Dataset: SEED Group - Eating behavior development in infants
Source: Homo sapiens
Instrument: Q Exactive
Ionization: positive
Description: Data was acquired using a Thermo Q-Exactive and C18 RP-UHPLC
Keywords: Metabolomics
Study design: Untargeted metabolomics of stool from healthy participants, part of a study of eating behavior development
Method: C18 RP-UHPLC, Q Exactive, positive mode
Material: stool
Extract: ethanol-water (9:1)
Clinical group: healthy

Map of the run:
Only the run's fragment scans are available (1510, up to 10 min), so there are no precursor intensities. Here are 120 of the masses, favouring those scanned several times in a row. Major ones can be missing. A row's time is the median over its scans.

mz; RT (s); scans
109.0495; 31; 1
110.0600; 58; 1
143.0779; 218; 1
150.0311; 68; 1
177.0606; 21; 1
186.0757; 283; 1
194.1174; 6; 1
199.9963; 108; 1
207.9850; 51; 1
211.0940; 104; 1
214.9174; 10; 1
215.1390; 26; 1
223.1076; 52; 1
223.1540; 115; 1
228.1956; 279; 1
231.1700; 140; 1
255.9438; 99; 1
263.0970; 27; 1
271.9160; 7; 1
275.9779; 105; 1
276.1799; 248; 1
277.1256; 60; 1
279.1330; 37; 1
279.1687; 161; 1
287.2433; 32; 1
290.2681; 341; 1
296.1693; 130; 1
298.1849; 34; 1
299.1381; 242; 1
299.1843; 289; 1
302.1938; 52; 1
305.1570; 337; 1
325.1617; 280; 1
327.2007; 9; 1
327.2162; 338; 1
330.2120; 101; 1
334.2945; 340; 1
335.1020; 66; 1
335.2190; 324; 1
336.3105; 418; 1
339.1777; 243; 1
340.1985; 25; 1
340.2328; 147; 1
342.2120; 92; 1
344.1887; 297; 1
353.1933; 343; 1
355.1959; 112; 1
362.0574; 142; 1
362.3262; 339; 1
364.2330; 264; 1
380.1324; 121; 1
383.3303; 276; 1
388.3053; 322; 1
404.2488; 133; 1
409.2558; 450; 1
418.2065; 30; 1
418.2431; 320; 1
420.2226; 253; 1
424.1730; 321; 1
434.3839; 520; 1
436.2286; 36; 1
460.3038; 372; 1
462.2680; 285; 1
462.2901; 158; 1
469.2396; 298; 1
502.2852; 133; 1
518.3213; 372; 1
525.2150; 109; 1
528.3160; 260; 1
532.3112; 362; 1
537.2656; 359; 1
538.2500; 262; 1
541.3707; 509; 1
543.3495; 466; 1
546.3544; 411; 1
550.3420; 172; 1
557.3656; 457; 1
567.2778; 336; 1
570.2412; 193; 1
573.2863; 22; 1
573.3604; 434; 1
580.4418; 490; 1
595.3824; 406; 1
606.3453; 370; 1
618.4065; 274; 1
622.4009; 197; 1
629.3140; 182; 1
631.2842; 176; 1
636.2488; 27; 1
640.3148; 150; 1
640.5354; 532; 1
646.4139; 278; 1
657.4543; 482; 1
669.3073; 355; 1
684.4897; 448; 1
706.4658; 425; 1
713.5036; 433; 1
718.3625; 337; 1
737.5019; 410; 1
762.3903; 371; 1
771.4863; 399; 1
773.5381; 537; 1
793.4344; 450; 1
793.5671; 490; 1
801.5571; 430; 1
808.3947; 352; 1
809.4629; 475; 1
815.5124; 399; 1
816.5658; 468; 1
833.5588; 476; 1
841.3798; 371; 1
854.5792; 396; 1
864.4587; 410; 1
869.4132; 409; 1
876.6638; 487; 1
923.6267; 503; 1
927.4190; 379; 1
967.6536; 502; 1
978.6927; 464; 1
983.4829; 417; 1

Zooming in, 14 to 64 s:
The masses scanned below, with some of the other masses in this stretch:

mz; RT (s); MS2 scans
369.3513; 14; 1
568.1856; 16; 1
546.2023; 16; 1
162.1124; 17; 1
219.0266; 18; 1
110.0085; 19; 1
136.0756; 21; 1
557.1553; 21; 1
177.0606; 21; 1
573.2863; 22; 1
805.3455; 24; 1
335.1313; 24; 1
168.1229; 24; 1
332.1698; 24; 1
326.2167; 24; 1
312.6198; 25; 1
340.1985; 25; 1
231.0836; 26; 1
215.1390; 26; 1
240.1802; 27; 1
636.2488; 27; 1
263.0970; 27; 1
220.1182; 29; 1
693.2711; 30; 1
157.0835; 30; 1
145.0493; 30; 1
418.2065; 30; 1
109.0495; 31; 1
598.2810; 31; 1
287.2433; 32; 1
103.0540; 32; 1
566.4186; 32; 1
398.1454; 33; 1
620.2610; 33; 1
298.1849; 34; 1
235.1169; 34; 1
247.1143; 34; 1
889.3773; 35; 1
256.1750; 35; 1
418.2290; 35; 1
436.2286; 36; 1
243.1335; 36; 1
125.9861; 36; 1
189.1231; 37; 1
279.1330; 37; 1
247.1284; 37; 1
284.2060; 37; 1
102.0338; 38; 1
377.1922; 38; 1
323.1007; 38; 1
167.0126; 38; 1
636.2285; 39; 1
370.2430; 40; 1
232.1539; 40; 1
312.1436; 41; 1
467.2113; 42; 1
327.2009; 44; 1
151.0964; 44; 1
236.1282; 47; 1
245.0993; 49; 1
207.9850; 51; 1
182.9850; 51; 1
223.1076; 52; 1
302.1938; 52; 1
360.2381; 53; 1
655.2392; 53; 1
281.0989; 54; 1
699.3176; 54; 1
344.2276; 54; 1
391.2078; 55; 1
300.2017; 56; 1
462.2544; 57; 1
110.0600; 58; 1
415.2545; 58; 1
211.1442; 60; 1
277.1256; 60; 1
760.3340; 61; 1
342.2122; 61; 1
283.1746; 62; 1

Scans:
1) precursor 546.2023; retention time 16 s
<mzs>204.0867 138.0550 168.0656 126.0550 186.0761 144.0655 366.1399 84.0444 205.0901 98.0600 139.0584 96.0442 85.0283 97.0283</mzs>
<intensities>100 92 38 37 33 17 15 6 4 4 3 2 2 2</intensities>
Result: Mass differences fit C6H12O6 to 366.1399. [M+H]+ of C20H35NO16; a weak lead is beta-Galp-(1->4)-Glcp-(1->3)-GalpNAc, CC(=O)NC1C(O)OC(CO)C(O)C1OC1OC(CO)C(OC2OC(CO)C(O)C(O)C2O)C(O)C1O or something close to it. Class: Organooxygen compounds.

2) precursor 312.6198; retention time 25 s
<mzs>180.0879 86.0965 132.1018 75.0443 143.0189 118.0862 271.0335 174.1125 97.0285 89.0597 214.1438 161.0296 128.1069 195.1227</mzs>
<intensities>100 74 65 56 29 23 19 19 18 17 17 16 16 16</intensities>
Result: Small ions: 97.0285 C5H5O2+, 89.0597 C4H9O2+, 86.0965 C5H12N+, 75.0443 C3H7O2+. No confident formula. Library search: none.

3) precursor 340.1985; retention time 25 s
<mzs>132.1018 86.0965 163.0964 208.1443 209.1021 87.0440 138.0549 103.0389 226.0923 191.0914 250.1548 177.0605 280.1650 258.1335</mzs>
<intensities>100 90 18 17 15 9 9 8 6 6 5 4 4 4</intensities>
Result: Small ions: 163.0964 C7H15O4+, 138.0549 C7H8NO2+, 132.1018 C6H14NO2+, 87.0440 C4H7O2+, 86.0965 C5H12N+. No confident formula. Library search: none.

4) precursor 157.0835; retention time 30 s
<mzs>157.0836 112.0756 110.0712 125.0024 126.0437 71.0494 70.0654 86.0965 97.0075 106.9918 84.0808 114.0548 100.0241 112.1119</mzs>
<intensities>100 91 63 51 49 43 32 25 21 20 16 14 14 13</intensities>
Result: Small ions: 114.0548 C5H8NO2+, 112.0756 C6H10NO+, 110.0712 C5H8N3+, 84.0808 C5H10N+. No confident formula. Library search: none.

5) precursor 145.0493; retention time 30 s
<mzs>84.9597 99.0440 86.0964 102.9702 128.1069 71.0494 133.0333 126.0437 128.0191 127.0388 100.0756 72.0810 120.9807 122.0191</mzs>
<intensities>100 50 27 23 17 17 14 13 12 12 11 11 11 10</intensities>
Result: Mass differences fit H2O to 127.0388, CH2O2 to 99.0440, C2H2O3 to 71.0494. Small ions: 127.0388 C6H7O3+, 99.0440 C5H7O2+, 71.0494 C4H7O+. No confident formula. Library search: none.

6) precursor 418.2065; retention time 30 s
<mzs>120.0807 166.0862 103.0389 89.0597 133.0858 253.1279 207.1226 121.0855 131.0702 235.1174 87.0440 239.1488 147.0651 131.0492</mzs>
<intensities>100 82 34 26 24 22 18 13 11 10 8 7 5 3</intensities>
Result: Small ions: 131.0702 C6H11O3+, 120.0807 C8H10N+, 103.0389 C4H7O3+, 89.0597 C4H9O2+, 87.0440 C4H7O2+. Formula candidates: C19H32NO9+ 0.88. If right, neutral C19H28O9, [M+NH4]+. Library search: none.

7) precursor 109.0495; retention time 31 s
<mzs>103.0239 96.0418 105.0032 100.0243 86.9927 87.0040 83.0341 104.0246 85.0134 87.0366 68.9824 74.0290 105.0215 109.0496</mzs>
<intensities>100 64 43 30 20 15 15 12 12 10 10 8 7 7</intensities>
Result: Likely magnesium adduct ion: MgC5H9O+.

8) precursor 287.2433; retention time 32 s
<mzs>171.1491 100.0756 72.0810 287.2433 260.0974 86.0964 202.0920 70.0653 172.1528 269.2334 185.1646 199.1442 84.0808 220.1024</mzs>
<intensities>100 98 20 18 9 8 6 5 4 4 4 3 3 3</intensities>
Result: Likely N1,N12-Diacetylspermine, CC(=O)NCCCNCCCCNCCCNC(C)=O (C14H30N4O2, [M+H]+). Class: Carboximidic acids and derivatives.
Structure candidates for C14H30N4O2 [M+H]+, most likely first: N1,N12-Diacetylspermine, CC(=O)NCCCNCCCCNCCCNC(C)=O, p=0.72 | other, p=0.28

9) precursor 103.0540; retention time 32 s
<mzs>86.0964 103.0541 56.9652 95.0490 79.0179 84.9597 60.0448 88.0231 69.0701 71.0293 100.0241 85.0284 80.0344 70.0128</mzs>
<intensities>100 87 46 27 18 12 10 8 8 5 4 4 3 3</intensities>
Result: No confident formula. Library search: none.

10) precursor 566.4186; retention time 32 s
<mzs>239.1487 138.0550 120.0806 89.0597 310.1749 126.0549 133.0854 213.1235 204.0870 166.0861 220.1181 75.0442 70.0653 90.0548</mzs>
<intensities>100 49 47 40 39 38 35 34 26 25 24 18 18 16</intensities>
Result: Small ions: 138.0550 C7H8NO2+, 126.0549 C6H8NO2+, 120.0806 C8H10N+, 89.0597 C4H9O2+, 75.0442 C3H7O2+. No confident formula. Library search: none.

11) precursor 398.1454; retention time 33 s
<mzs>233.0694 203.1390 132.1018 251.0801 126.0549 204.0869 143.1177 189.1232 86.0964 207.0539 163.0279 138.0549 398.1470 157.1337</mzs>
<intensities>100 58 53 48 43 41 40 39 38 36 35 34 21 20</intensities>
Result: Best ion formula, uncertain: C18H24NO9+. This scan alone may not settle the call.

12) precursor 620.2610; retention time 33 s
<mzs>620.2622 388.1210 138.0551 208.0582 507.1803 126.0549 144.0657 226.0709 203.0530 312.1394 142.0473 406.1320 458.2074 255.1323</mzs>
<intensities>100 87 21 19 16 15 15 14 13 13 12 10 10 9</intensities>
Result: Mass differences fit C6H10O5 to 458.2074. Best ion formula, uncertain: C24H43N3NaO14+. Another ion of the same compound would help confirm this.

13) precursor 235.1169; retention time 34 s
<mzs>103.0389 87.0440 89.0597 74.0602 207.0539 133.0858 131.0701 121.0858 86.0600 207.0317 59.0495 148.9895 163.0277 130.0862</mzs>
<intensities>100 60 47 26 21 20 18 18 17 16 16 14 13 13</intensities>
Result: Mass differences fit C6H10O4 to 89.0597. Small ions: 131.0701 C6H11O3+, 103.0389 C4H7O3+, 89.0597 C4H9O2+, 87.0440 C4H7O2+, 74.0602 C3H8NO+. No confident formula. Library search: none.

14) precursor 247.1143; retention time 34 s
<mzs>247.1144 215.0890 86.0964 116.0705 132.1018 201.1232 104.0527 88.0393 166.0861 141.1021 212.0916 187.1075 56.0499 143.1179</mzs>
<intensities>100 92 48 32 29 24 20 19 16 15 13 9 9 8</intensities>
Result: Mass differences fit CH4O to 215.0890. No confident formula. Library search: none.

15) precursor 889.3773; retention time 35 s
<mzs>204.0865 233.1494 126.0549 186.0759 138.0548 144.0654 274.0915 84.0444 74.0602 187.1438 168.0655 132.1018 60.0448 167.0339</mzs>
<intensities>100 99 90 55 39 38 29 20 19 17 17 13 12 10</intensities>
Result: Best ion formula, uncertain: C35H61N4O22+.

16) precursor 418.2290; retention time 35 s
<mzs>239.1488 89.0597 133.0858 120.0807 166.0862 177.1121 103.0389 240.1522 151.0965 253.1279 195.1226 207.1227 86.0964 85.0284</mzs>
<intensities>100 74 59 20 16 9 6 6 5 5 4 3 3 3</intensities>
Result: Best ion formula, uncertain: C16H36NO11+. This scan alone may not settle the call.

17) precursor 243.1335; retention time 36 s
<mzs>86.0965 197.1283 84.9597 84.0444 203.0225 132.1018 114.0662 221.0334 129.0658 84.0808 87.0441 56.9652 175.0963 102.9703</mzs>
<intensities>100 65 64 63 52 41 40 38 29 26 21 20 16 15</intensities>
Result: Mass differences fit CH2O2 to 197.1283. Fragments: 197.1283 C10H17N2O2+, 132.1018 C6H14NO2+, 86.0965 C5H12N+, 84.0444 C4H6NO+. Likely formula C11H18N2O4 ([M+H]+, ion C11H19N2O4+). Class: Carboxylic acids and derivatives.
Structure candidates for C11H18N2O4 [M+H]+, most likely first: Pyroglutamylleucine, CC(C)CC(NC(=O)C1CCC(=O)N1)C(=O)O, p=0.21 | PyroglutamylIsoleucine, CCC(C)C(NC(=O)C1CCC(=O)N1)C(=O)O, p=0.08 | other, p=0.71

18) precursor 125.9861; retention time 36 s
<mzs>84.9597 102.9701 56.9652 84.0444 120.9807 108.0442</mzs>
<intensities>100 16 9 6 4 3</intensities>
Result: Likely calcium adduct ion: CaC3H4NO2+.

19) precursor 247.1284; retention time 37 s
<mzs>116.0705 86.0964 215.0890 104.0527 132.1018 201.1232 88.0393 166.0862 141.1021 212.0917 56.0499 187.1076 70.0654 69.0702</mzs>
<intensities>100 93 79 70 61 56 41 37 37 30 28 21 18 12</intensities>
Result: Mass differences fit H2O + NH3 to 212.0917, CH2O2 to 201.1232, C2H4O2 to 187.1076. Assigned product ions: 201.1232 C9H17N2O3+, 166.0862 C9H12NO2+, 132.1018 C6H14NO2+, 116.0705 C5H10NO2+, 88.0393 C3H6NO2+, 86.0964 C5H12N+. [M+H]+ of C10H18N2O5; a weak lead is Asp-Ile, CCC(C)C(NC(=O)C(N)CC(=O)O)C(=O)O or something close to it. Class: Carboxylic acids and derivatives.

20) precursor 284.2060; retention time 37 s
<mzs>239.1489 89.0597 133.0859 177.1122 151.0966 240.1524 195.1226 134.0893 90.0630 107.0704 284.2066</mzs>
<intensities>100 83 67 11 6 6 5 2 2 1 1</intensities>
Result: Mass differences fit C2H7N to 239.1489. Assigned product ions: 239.1489 C10H23O6+, 89.0597 C4H9O2+. Tentatively 3,6,9,12,15-Pentaoxaheptadecan-1-ol, CCOCCOCCOCCOCCOCCO (C12H26O6, [M+NH4]+). Class: Organooxygen compounds.
Structure candidates for C12H26O6 [M+NH4]+, most likely first: 3,6,9,12,15-Pentaoxaheptadecan-1-ol, CCOCCOCCOCCOCCOCCO, p=0.55 | other, p=0.45

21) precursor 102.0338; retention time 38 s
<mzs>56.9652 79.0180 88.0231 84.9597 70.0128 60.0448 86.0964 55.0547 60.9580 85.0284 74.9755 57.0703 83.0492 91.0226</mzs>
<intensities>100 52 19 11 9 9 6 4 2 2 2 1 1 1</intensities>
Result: No confident formula. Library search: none.

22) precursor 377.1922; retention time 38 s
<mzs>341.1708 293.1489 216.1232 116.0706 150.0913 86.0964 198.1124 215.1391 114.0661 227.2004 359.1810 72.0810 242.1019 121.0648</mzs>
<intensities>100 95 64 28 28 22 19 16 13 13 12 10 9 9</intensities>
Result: Mass differences fit H2O to 359.1810, 2 H2O to 341.1708, C6H10O5 to 215.1391. Likely formula C16H28N2O8 ([M+H]+, ion C16H29N2O8+). Class: Carboxylic acids and derivatives.
Structure candidates for C16H28N2O8 [M+H]+, most likely first: CC(C)C(NCC(=O)C(O)C(O)C(O)CO)C(=O)N1CCCC1C(=O)O (in silico), p=0.09 | CC(C)C(NCC1(O)OC(CO)C(O)C1O)C(=O)N1CCCC1C(=O)O (in silico), p=0.05 | other, p=0.86

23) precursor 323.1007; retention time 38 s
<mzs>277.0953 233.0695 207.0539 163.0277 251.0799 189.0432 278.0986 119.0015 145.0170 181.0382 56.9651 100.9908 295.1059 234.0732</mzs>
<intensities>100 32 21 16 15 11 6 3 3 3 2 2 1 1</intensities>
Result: Likely metal adduct ion.

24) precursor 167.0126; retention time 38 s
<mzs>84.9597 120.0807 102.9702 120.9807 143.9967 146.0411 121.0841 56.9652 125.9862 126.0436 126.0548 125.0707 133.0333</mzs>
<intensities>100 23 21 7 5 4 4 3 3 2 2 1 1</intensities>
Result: Likely calcium adduct ion: CaC5H7N2O2+.

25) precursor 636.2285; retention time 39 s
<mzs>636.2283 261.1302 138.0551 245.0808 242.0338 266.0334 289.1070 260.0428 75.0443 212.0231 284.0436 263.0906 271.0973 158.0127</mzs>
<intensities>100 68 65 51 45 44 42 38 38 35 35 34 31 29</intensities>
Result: Small ions: 138.0551 C7H8NO2+, 75.0443 C3H7O2+. No confident formula. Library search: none.

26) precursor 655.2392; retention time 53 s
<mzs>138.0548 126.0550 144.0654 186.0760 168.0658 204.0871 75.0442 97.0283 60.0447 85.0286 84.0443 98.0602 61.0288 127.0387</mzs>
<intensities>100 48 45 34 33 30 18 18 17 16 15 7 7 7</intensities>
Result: Small ions: 168.0658 C8H10NO3+, 144.0654 C6H10NO3+, 138.0548 C7H8NO2+, 126.0550 C6H8NO2+, 75.0442 C3H7O2+. No confident formula. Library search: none.

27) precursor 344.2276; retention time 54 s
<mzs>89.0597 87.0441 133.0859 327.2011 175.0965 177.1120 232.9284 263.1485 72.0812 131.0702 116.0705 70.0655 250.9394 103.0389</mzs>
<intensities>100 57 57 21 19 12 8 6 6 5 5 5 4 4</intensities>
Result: [M+NH4]+ of C14H30O8: heptaethylene glycol, OCCOCCOCCOCCOCCOCCOCCO, or an isomer much like it. Class: Organooxygen compounds.
Structure candidates for C14H30O8 [M+NH4]+, most likely first: heptaethylene glycol, OCCOCCOCCOCCOCCOCCOCCO, p=0.41 | other, p=0.59

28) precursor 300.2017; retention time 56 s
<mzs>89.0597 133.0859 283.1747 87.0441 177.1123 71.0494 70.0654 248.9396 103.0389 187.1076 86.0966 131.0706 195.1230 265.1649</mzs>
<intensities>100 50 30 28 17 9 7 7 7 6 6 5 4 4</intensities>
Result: [M+NH4]+ of C12H26O7: Hexaethylene glycol, OCCOCCOCCOCCOCCOCCO. Class: Organooxygen compounds.
Structure candidates for C12H26O7 [M+NH4]+, most likely first: Hexaethylene glycol, OCCOCCOCCOCCOCCOCCO, p=0.90 | other, p=0.10

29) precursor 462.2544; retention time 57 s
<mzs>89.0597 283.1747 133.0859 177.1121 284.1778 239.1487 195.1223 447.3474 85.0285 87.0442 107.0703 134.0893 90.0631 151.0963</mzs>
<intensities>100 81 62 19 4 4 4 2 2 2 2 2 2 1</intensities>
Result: Likely formula C18H36O12 ([M+NH4]+, ion C18H40NO12+). Class: Organooxygen compounds.
Structure candidates for C18H36O12 [M+NH4]+, most likely first: OCCOCCOCCOCCOCCOCCOC1OC(CO)C(O)C(O)C1O (in silico), p=0.20 | other, p=0.80

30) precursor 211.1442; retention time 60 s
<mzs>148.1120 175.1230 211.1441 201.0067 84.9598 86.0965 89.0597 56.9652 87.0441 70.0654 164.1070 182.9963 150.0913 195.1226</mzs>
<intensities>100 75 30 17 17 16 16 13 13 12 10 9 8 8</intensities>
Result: Fragments: 175.1230 C11H15N2+, 148.1120 C10H14N+, 86.0965 C5H12N+. Composition C11H19N2O2+; not identified further.

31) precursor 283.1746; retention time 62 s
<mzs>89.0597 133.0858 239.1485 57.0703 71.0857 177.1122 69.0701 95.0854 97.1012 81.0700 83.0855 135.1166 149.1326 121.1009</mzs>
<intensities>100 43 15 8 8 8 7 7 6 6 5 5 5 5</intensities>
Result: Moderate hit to Hexaethylene glycol, OCCOCCOCCOCCOCCOCCO; C12H26O7 as [M+H]+. The formula is firmer than the structure. Belongs to Organic oxygen compounds > Organooxygen compounds.

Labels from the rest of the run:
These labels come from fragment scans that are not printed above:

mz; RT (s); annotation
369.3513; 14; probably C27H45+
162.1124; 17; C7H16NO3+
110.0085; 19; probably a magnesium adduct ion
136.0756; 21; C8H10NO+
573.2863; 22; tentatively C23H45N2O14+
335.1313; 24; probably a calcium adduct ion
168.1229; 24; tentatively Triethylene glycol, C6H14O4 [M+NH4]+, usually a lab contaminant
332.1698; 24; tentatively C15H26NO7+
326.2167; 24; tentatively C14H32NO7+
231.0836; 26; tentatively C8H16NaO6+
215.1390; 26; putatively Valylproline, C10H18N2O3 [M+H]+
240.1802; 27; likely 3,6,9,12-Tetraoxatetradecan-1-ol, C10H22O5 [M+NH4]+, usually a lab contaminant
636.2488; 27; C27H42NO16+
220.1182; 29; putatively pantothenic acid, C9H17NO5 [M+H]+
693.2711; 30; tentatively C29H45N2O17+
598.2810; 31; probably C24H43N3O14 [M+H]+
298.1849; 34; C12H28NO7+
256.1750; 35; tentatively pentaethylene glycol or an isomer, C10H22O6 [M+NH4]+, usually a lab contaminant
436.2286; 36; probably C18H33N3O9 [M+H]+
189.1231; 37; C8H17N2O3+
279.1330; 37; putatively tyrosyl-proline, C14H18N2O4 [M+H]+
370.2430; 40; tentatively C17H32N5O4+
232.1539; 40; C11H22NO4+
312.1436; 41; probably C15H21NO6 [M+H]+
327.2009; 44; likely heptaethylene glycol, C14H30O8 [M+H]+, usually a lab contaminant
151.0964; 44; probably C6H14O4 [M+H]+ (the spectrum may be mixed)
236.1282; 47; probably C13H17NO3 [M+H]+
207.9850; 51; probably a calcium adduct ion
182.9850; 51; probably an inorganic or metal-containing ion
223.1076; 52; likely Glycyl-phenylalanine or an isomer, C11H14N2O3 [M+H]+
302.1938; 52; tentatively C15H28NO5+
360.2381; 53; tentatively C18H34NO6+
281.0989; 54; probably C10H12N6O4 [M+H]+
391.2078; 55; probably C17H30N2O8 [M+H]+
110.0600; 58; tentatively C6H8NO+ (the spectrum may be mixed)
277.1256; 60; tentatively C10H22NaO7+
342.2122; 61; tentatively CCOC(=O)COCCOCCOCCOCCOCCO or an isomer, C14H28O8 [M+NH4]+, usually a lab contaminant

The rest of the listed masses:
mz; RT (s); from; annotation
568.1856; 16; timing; probably [M+Na]+ of the molecule that gives 546.2023 (tentatively beta-Galp-(1->4)-Glcp-(1->3)-GalpNAc or an isomer)
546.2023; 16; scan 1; tentatively beta-Galp-(1->4)-Glcp-(1->3)-GalpNAc or an isomer, C20H35NO16 [M+H]+
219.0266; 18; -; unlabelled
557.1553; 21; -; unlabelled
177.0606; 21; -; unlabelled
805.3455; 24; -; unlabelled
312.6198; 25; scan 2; unlabelled
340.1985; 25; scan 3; unlabelled
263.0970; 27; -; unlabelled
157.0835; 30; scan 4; unlabelled
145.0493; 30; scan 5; unlabelled
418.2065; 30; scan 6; unlabelled
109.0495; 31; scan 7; probably a magnesium adduct ion
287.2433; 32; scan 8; likely N1,N12-Diacetylspermine, C14H30N4O2 [M+H]+
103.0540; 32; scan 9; unlabelled
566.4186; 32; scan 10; unlabelled
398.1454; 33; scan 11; tentatively C18H24NO9+
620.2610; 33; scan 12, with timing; probably [M+Na]+ of the molecule that gives 598.2810 (C24H43N3O14)
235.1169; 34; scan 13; unlabelled
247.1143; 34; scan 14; unlabelled
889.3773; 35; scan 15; tentatively C35H61N4O22+
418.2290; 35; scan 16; tentatively C16H36NO11+
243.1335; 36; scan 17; probably C11H18N2O4 [M+H]+
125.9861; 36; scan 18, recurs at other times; probably a calcium adduct ion (perhaps background, or a peak's tail)
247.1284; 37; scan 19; tentatively Asp-Ile or an isomer, C10H18N2O5 [M+H]+
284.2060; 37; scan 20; tentatively 3,6,9,12,15-Pentaoxaheptadecan-1-ol, C12H26O6 [M+NH4]+, usually a lab contaminant
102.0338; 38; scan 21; unlabelled
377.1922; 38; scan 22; probably C16H28N2O8 [M+H]+
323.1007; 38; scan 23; probably a metal adduct ion
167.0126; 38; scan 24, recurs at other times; probably a calcium adduct ion (perhaps background, or a peak's tail)
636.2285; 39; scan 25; unlabelled
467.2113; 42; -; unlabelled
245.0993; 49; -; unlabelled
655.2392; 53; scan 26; unlabelled
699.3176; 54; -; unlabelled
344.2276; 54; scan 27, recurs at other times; heptaethylene glycol or an isomer, C14H30O8 [M+NH4]+, usually a lab contaminant (perhaps background, or a peak's tail)
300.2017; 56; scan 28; Hexaethylene glycol, C12H26O7 [M+NH4]+, usually a lab contaminant
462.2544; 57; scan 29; probably C18H36O12 [M+NH4]+
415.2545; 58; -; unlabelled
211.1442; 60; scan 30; C11H19N2O2+
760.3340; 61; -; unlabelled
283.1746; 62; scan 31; tentatively Hexaethylene glycol or an isomer, C12H26O7 [M+H]+, usually a lab contaminant

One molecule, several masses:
- At 16 s, 2 masses probably come from one molecule, tentatively beta-Galp-(1->4)-Glcp-(1->3)-GalpNAc or an isomer (C20H35NO16): 546.2023 [M+H]+ and 568.1856 [M+Na]+.
- At 31 s, 2 masses probably come from one molecule, C24H43N3O14: 598.2810 [M+H]+ and 620.2610 [M+Na]+.